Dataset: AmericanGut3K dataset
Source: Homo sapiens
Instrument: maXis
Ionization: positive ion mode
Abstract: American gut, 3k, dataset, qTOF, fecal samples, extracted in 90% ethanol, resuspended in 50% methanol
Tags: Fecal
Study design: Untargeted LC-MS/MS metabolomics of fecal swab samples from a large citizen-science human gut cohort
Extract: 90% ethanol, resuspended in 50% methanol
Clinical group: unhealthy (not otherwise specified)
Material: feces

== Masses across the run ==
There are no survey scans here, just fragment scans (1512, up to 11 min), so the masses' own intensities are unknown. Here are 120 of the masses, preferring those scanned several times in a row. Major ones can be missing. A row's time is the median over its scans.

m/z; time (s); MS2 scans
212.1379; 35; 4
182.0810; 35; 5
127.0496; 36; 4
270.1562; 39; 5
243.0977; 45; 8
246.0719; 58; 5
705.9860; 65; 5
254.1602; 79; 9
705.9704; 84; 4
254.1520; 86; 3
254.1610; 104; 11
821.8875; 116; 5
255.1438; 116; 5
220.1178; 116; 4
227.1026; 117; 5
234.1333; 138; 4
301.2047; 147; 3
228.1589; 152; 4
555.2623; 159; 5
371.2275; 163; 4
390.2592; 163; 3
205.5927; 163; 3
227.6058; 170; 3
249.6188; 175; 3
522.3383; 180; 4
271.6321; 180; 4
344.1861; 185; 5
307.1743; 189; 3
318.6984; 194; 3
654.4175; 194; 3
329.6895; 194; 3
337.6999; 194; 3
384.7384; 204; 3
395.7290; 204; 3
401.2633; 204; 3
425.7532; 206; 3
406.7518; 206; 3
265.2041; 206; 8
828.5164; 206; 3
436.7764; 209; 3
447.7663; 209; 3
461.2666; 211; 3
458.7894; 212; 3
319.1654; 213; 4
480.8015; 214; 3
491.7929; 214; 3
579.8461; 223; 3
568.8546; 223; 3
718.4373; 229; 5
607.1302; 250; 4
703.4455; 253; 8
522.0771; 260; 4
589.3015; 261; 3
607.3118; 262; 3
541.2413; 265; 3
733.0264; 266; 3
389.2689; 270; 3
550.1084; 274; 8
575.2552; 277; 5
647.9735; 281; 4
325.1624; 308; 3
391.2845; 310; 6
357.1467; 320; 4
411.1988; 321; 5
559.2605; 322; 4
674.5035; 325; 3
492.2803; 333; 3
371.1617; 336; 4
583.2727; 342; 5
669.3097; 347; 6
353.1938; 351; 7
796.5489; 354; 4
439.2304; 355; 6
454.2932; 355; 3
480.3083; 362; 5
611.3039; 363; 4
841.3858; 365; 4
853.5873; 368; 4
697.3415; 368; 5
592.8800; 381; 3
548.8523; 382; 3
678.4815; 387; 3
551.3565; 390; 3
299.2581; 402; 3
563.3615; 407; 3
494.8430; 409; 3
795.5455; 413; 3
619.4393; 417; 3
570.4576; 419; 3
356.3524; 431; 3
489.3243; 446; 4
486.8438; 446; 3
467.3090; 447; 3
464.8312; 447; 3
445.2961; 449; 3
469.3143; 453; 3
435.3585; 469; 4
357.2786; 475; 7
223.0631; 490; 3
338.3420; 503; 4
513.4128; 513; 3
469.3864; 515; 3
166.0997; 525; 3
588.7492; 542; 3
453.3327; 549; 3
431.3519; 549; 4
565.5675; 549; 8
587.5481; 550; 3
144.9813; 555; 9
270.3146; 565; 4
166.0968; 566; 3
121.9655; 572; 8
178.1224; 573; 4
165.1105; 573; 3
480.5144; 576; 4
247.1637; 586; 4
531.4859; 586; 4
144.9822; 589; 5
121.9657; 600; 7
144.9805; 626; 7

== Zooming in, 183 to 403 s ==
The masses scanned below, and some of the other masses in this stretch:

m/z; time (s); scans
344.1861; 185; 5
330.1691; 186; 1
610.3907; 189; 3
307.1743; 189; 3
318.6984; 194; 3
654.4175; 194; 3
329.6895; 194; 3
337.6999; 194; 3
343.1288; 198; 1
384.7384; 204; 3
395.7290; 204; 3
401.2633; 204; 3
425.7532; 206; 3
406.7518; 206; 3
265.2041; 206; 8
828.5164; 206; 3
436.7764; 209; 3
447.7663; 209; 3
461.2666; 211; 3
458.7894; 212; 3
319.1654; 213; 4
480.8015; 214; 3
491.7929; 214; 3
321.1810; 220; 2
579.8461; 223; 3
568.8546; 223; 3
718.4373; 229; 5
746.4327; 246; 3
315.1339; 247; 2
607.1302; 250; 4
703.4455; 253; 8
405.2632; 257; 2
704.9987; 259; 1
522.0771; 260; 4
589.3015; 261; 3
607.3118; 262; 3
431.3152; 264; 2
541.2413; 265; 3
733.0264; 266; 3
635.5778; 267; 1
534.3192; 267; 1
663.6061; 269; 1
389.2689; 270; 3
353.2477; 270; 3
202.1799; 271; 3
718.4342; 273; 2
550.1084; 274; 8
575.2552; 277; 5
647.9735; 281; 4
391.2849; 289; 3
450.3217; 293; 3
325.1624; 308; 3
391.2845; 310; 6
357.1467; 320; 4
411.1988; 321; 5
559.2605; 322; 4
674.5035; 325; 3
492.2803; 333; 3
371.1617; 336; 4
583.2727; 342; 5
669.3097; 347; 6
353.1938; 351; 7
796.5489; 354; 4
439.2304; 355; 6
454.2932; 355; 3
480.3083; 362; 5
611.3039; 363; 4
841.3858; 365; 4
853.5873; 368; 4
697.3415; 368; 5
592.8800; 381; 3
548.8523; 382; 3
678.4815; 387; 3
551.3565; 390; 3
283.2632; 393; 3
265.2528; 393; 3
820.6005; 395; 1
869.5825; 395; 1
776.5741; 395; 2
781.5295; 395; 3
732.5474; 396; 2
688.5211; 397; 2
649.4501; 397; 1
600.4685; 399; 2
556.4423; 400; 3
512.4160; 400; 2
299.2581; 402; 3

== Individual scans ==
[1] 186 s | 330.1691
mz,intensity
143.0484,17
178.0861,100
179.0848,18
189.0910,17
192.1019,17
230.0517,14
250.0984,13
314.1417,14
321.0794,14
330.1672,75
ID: Likely formula C19H23NO4 ([M+H]+, ion C19H24NO4+).
Candidates for C19H23NO4 [M+H]+, with the chance of each: 0.07 Reticuline, COc1ccc(CC2c3cc(O)c(OC)cc3CCN2C)cc1O | 0.06 Nor Laudanine, COc1ccc(CC2NCCc3cc(OC)c(OC)cc32)cc1O | 0.87 none of these
Peaks: 143.0484 C10H7O+ | 178.0861 C10H12NO2+ | 179.0848 C14H11+ | 189.0910 C12H13O2+ | 192.1019 C11H14NO2+ | 250.0984 C17H14O2+• | 330.1672 precursor

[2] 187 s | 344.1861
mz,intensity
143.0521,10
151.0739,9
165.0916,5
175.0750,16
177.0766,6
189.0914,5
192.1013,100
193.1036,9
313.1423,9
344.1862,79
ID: The ion is C20H26NO4+. Likely class: Isoquinolines and derivatives.
Peaks: 165.0916 C10H13O2+ | 175.0750 C11H11O2+ | 189.0914 C12H13O2+ | 192.1013 C11H14NO2+ | 313.1423 C19H21O4+ | 344.1862 precursor

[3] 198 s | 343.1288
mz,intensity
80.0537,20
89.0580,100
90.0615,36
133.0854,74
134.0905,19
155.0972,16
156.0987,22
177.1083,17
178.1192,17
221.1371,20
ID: Unassigned.

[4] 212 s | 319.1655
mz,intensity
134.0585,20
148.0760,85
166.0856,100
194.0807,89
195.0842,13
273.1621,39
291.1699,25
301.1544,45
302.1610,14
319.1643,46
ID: Likely formula C17H22N2O4 ([M+H]+, ion C17H23N2O4+).
Peaks: 148.0760 C9H10NO+ | 166.0856 C9H12NO2+ | 194.0807 C10H12NO3+ | 291.1699 C16H23N2O3+ | 301.1544 C17H21N2O3+ | 302.1610 C17H22N2O3+•

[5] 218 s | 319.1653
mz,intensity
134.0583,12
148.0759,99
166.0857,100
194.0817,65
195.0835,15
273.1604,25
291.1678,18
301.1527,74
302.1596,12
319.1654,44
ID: Likely formula C17H22N2O4 ([M+H]+, ion C17H23N2O4+).
Peaks: 148.0759 C9H10NO+ | 166.0857 C9H12NO2+ | 194.0817 C10H12NO3+ | 273.1604 C16H21N2O2+ | 301.1527 C17H21N2O3+ | 319.1654 precursor

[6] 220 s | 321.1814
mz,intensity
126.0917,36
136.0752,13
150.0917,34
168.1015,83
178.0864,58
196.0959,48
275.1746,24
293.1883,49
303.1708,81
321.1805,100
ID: Likely formula C17H24N2O4 ([M+H]+, ion C17H25N2O4+).
Peaks: 126.0917 C7H12NO+ | 136.0752 C8H10NO+ | 150.0917 C9H12NO+ | 168.1015 C9H14NO2+ | 178.0864 C10H12NO2+ | 196.0959 C10H14NO3+ | 275.1746 C16H23N2O2+ | 303.1708 C17H23N2O3+ | 321.1805 precursor

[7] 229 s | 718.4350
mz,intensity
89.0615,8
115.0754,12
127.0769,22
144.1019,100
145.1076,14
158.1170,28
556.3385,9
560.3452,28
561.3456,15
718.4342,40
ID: Likely formula C36H63NO13 ([M+H]+, ion C36H64NO13+).
Peaks: 115.0754 C6H11O2+ | 144.1019 C7H14NO2+ | 158.1170 C8H16NO2+ | 560.3452 C28H50NO10+ | 561.3456 C25H53O13+ | 718.4342 precursor

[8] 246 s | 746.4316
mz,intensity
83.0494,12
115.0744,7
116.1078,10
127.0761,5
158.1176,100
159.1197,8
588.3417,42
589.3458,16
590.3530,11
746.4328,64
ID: Likely formula C37H63NO14 ([M+H]+, ion C37H64NO14+). This scan alone may not settle the call.
Peaks: 83.0494 C5H7O+ | 115.0744 C6H11O2+ | 158.1176 C8H16NO2+ | 590.3530 C29H52NO11+ | 746.4328 precursor

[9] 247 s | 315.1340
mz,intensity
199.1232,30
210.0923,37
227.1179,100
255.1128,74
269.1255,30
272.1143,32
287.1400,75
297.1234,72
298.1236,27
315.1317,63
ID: Likely formula C17H18N2O4 ([M+H]+, ion C17H19N2O4+).
Candidates for C17H18N2O4 [M+H]+, with the chance of each: 0.18 C=CC1=C(C)C(=O)NC1=Cc1[nH]c(C=O)c(CCC(=O)O)c1C | 0.09 C=CC1=C(C)C(=Cc2[nH]c(C=O)c(CCC(=O)O)c2C)NC1=O | 0.73 none of these
Peaks: 199.1232 C13H15N2+ | 227.1179 C14H15N2O+ | 255.1128 C15H15N2O2+ | 272.1143 C15H16N2O3+• | 287.1400 C16H19N2O3+ | 297.1234 C17H17N2O3+ | 315.1317 precursor

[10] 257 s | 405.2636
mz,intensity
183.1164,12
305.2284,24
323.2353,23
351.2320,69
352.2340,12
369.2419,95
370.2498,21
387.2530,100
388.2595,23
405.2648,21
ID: C24H36O5, [M+H]+: 3a-7,12-diketo-cholanic-acid or an isomer (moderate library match). CC(CCC(=O)O)C1CCC2C3C(=O)CC4CC(O)CCC4(C)C3CC(=O)C12C.
Peaks: 323.2353 C23H31O+ | 351.2320 C24H31O2+ | 369.2419 C24H33O3+ | 370.2498 C24H34O3+• | 387.2530 C24H35O4+ | 388.2595 C24H36O4+• | 405.2648 precursor

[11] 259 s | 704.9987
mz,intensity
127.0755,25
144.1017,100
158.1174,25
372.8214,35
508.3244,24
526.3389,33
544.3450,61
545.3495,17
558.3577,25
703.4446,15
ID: Small ions: 127.0755 C7H11O2+.

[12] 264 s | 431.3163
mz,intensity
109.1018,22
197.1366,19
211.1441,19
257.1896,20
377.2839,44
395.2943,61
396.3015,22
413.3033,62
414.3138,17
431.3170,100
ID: The ion is C27H43O4+.
Peaks: 109.1018 C8H13+ | 257.1896 C18H25O+ | 377.2839 C27H37O+ | 395.2943 C27H39O2+ | 396.3015 C27H40O2+• | 413.3033 C27H41O3+ | 414.3138 C27H42O3+• | 431.3170 precursor

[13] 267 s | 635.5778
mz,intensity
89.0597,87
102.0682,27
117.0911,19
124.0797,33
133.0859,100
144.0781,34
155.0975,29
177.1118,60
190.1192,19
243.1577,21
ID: Small ions: 117.0911 C6H13O2+, 89.0597 C4H9O2+. Commonly read as 89.0597 (polyethylene glycol unit), though other structures fit.

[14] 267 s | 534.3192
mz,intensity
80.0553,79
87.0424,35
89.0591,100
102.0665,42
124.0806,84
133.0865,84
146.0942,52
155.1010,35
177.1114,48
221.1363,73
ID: Tentative composition C26H49NO8P+.

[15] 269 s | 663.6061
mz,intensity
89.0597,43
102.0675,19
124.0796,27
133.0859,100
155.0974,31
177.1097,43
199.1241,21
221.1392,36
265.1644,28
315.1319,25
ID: Small ions: 133.0859 C6H13O3+, 89.0597 C4H9O2+. Commonly read as 133.0859 (polyethylene glycol unit), 89.0597 (polyethylene glycol unit), though other structures fit.

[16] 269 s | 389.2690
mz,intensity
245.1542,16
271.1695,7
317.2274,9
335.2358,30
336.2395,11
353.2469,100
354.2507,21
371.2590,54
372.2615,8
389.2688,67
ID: The ion is C24H37O4+.
Peaks: 245.1542 C16H21O2+ | 271.1695 C18H23O2+ | 317.2274 C24H29+ | 335.2358 C24H31O+ | 353.2469 C24H33O2+ | 371.2590 C24H35O3+ | 389.2688 precursor

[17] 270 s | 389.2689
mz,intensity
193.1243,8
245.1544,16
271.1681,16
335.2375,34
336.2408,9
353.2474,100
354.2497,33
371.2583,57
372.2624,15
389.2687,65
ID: The ion is C24H37O4+. Likely class: Steroids and steroid derivatives.
Peaks: 245.1544 C16H21O2+ | 271.1681 C18H23O2+ | 335.2375 C24H31O+ | 353.2474 C24H33O2+ | 371.2583 C24H35O3+ | 389.2687 precursor

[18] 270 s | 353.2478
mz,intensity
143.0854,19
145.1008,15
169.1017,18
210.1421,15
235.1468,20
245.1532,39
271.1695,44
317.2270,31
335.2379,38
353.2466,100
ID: The ion is C24H33O2+. Likely class: Steroids and steroid derivatives. May be an in-source fragment.
Peaks: 143.0854 C11H11+ | 145.1008 C11H13+ | 169.1017 C13H13+ | 235.1468 C18H19+ | 245.1532 C16H21O2+ | 271.1695 C18H23O2+ | 317.2270 C24H29+ | 335.2379 C24H31O+ | 353.2466 precursor

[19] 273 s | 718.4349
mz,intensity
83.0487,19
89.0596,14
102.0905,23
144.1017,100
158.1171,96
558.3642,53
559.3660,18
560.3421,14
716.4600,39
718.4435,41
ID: Likely formula C36H63NO13 ([M+H]+, ion C36H64NO13+).
Peaks: 83.0487 C5H7O+ | 89.0596 C4H9O2+ | 102.0905 C5H12NO+ | 144.1017 C7H14NO2+ | 158.1171 C8H16NO2+ | 558.3642 C29H52NO9+ | 560.3421 C28H50NO10+ | 718.4435 precursor

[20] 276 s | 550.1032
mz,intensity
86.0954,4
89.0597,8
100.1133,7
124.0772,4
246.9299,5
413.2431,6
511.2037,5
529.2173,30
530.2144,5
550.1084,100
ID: Small ions: 89.0597 C4H9O2+, 86.0954 C5H12N+. Commonly read as 89.0597 (polyethylene glycol unit), though other structures fit.

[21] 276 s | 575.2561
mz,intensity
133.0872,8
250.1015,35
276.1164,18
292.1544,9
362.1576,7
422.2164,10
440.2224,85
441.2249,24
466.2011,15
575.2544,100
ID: Formula C33H35FN2O6, ion [M+H]+. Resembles para-Hydroxyatorvastatin (CC(C)c1c(C(=O)Nc2ccc(O)cc2)c(-c2ccccc2)c(-c2ccc(F)cc2)n1CCC(O)CC(O)CC(=O)O) but not peak for peak; possibly an isomer. Could also be ortho-Hydroxyatorvastatin (CC(C)c1c(C(=O)Nc2ccccc2O)c(-c2ccccc2)c(-c2ccc(F)cc2)n1CCC(O)CC(O)CC(=O)O).
Peaks: 250.1015 C17H13FN+ | 276.1164 C19H15FN+ | 362.1576 C19H24NO6+ | 575.2544 precursor

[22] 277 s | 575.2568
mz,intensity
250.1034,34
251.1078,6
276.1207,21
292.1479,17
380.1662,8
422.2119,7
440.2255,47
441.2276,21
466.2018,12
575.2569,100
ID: [M+H]+ of C33H35FN2O6: para-Hydroxyatorvastatin, CC(C)c1c(C(=O)Nc2ccc(O)cc2)c(-c2ccccc2)c(-c2ccc(F)cc2)n1CCC(O)CC(O)CC(=O)O, or an isomer much like it. Likely class: Pyrroles.
Candidates for C33H35FN2O6 [M+H]+, with the chance of each: 0.47 para-Hydroxyatorvastatin, CC(C)c1c(C(=O)Nc2ccc(O)cc2)c(-c2ccccc2)c(-c2ccc(F)cc2)n1CCC(O)CC(O)CC(=O)O | 0.12 ortho-Hydroxyatorvastatin, CC(C)c1c(C(=O)Nc2ccccc2O)c(-c2ccccc2)c(-c2ccc(F)cc2)n1CCC(O)CC(O)CC(=O)O | 0.41 none of these
Peaks: 250.1034 C17H13FN+ | 276.1207 C15H18NO4+ | 292.1479 C20H19FN+ | 575.2569 precursor

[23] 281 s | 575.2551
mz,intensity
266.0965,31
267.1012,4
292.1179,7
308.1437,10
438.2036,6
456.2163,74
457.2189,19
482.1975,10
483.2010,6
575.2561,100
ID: Likely formula C33H35FN2O6 ([M+H]+, ion C33H36FN2O6+). Likely class: Pyrroles.
Peaks: 438.2036 C29H28NO3+ | 575.2561 precursor

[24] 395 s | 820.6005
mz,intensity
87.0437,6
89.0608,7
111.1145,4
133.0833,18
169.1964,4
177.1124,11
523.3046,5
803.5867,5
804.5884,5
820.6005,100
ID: Tentative composition C40H86NO15+.

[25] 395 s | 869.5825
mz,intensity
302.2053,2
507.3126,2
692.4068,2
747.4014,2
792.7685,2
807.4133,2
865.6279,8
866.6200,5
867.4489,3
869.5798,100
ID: Tentative composition C42H86NaO16+. This ion alone may not settle the call.

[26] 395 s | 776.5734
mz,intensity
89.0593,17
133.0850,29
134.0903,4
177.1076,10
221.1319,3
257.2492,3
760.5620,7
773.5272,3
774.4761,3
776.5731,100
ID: Likely CCCCCCCCCCCCOCCOCCOCCOCCOCCOCCOCCOCCOCCOCCOCCOCCOCCO or a close isomer (C38H78O14, [M+NH4]+).
Peaks: 89.0593 C4H9O2+ | 133.0850 C6H13O3+ | 221.1319 C17H17+ | 776.5731 precursor

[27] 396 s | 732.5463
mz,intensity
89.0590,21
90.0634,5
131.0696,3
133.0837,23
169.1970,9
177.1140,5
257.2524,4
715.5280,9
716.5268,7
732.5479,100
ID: Tentative composition C36H78NO13+.

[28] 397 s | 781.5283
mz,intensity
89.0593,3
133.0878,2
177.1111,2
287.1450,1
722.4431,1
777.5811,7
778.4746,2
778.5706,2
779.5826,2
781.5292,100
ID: Appears at about the same time as scan 26, and the two masses fit one molecule, C38H78O14, as [M+NH4]+ there and [M+Na]+ here. So this ion is probably C38H78NaO14+.

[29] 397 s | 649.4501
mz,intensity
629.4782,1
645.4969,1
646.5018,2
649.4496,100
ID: Tentative composition C32H66NaO11+. This ion alone may not settle the call.

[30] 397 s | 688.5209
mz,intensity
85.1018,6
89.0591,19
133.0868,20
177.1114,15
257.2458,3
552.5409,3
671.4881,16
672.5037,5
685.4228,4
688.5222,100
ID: Likely formula C34H70O12 ([M+NH4]+, ion C34H74NO12+).
Candidates for C34H70O12 [M+NH4]+, with the chance of each: 0.48 CCCCCCCCCCCCOCCOCCOCCOCCOCCOCCOCCOCCOCCOCCOCCO | 0.52 none of these
Peaks: 85.1018 C6H13+ | 89.0591 C4H9O2+ | 257.2458 C16H33O2+ | 688.5222 precursor

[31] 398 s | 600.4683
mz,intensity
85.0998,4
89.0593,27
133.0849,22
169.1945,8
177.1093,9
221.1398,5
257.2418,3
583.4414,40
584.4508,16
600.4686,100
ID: Likely Polidocanol, CCCCCCCCCCCCOCCOCCOCCOCCOCCOCCOCCOCCOCCO or a close isomer (C30H62O10, [M+NH4]+).
Peaks: 89.0593 C4H9O2+ | 133.0849 C6H13O3+ | 169.1945 C12H25+ | 221.1398 C13H19NO2+• | 583.4414 C30H63O10+ | 600.4686 precursor

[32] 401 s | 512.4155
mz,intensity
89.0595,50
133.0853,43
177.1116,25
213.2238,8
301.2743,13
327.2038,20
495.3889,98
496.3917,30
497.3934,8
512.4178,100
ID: Likely formula C26H54O8 ([M+NH4]+, ion C26H58NO8+). This scan alone may not settle the call.
Candidates for C26H54O8 [M+NH4]+, with the chance of each: 0.24 Dodecylheptaglycol, CCCCCCCCCCCCOCCOCCOCCOCCOCCOCCOCCO | 0.76 none of these
Peaks: 89.0595 C4H9O2+ | 133.0853 C6H13O3+ | 495.3889 C26H55O8+ | 512.4178 precursor

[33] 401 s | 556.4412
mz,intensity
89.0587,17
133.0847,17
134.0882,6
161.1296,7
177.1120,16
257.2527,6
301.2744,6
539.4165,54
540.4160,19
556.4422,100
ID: Likely formula C28H58O9 ([M+NH4]+, ion C28H62NO9+). Likely class: Organooxygen compounds.
Candidates for C28H58O9 [M+NH4]+, with the chance of each: 0.47 Octaethylene glycol monododecyl ether, CCCCCCCCCCCCOCCOCCOCCOCCOCCOCCOCCOCCO | 0.53 none of these
Peaks: 89.0587 C4H9O2+ | 133.0847 C6H13O3+ | 301.2744 C18H37O3+ | 539.4165 C28H59O9+ | 556.4422 precursor

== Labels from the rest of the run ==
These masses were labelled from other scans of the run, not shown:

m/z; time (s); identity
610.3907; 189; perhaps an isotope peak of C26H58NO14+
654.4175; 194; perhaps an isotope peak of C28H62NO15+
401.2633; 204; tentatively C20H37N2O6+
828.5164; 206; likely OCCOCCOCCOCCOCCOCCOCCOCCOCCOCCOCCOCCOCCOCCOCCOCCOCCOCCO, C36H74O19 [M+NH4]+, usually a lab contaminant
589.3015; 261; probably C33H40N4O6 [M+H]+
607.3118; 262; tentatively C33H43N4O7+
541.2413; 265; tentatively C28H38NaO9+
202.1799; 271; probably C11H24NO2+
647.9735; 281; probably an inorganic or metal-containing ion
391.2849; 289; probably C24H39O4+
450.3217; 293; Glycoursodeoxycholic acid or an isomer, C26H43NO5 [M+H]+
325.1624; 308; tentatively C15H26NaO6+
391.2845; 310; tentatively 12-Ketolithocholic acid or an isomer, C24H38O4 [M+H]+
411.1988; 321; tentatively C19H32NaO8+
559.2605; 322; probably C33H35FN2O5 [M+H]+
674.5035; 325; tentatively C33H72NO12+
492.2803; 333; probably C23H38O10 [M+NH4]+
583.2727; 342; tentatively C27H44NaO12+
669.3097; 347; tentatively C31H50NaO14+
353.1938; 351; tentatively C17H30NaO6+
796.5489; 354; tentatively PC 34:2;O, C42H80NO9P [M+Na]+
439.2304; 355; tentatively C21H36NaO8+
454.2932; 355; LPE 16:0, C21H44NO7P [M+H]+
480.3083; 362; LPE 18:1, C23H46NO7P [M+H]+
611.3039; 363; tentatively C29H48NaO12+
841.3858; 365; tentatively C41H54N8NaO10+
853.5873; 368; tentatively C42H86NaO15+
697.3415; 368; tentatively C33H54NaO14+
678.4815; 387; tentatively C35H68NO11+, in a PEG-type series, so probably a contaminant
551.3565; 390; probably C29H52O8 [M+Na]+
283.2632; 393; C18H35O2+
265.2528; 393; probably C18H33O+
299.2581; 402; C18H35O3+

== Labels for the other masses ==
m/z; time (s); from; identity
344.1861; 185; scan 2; C20H26NO4+
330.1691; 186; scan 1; probably C19H23NO4 [M+H]+
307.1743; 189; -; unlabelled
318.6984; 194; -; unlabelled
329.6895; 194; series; likely an ethoxylated polymer, one of a series with steps of C2H4O
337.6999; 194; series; likely an ethoxylated polymer, one of a series with steps of C2H4O
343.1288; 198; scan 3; unlabelled
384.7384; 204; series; likely an ethoxylated polymer, one of a series with steps of C2H4O
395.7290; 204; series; likely an ethoxylated polymer, one of a series with steps of C2H4O
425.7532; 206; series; likely an ethoxylated polymer, one of a series with steps of C2H4O
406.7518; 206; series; likely an ethoxylated polymer, one of a series with steps of C2H4O
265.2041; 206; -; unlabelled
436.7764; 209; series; likely an ethoxylated polymer, one of a series with steps of C2H4O
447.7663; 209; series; likely an ethoxylated polymer, one of a series with steps of C2H4O
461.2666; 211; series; likely an ethoxylated polymer, one of a series with steps of C2H4O
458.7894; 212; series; likely an ethoxylated polymer, one of a series with steps of C2H4O
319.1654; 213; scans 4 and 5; probably C17H22N2O4 [M+H]+
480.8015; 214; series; likely an ethoxylated polymer, one of a series with steps of C2H4O
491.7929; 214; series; likely an ethoxylated polymer, one of a series with steps of C2H4O
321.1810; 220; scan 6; probably C17H24N2O4 [M+H]+
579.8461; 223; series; likely an ethoxylated polymer, one of a series with steps of C2H4O
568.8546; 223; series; likely an ethoxylated polymer, one of a series with steps of C2H4O
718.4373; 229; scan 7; probably C36H63NO13 [M+H]+
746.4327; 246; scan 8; probably C37H63NO14 [M+H]+
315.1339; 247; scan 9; probably C17H18N2O4 [M+H]+
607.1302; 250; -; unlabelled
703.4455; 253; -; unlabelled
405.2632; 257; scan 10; tentatively 3a-7,12-diketo-cholanic-acid or an isomer, C24H36O5 [M+H]+
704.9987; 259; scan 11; unlabelled
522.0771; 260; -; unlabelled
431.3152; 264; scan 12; C27H43O4+
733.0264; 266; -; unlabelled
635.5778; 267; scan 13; unlabelled
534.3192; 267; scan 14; tentatively C26H49NO8P+
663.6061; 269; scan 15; unlabelled
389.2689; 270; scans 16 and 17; C24H37O4+
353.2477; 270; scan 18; C24H33O2+
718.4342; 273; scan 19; probably C36H63NO13 [M+H]+
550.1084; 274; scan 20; unlabelled
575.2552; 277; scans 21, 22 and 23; para-Hydroxyatorvastatin or an isomer, C33H35FN2O6 [M+H]+
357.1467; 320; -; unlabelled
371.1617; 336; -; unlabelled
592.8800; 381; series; likely an ethoxylated polymer, one of a series with steps of C2H4O
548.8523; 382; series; likely an ethoxylated polymer, one of a series with steps of C2H4O
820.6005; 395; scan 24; tentatively C40H86NO15+, in a PEG-type series, so probably a contaminant
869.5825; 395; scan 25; tentatively C42H86NaO16+
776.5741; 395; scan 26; likely CCCCCCCCCCCCOCCOCCOCCOCCOCCOCCOCCOCCOCCOCCOCCOCCOCCO or an isomer, C38H78O14 [M+NH4]+, usually a lab contaminant
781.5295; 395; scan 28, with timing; probably [M+Na]+ of the molecule that gives 776.5741 (C38H78O14), usually a lab contaminant
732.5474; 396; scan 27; tentatively C36H78NO13+, in a PEG-type series, so probably a contaminant
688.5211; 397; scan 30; probably C34H70O12 [M+NH4]+, in a PEG-type series, so probably a contaminant
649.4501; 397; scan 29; tentatively C32H66NaO11+
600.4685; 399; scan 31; likely Polidocanol or an isomer, C30H62O10 [M+NH4]+, usually a lab contaminant
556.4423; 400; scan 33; probably C28H58O9 [M+NH4]+, in a PEG-type series, so probably a contaminant
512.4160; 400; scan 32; probably C26H54O8 [M+NH4]+, in a PEG-type series, so probably a contaminant

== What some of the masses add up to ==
- At 395 s, 2 masses probably come from one molecule, likely CCCCCCCCCCCCOCCOCCOCCOCCOCCOCCOCCOCCOCCOCCOCCOCCOCCO or an isomer (C38H78O14), usually a lab contaminant: 776.5741 [M+NH4]+ and 781.5295 [M+Na]+.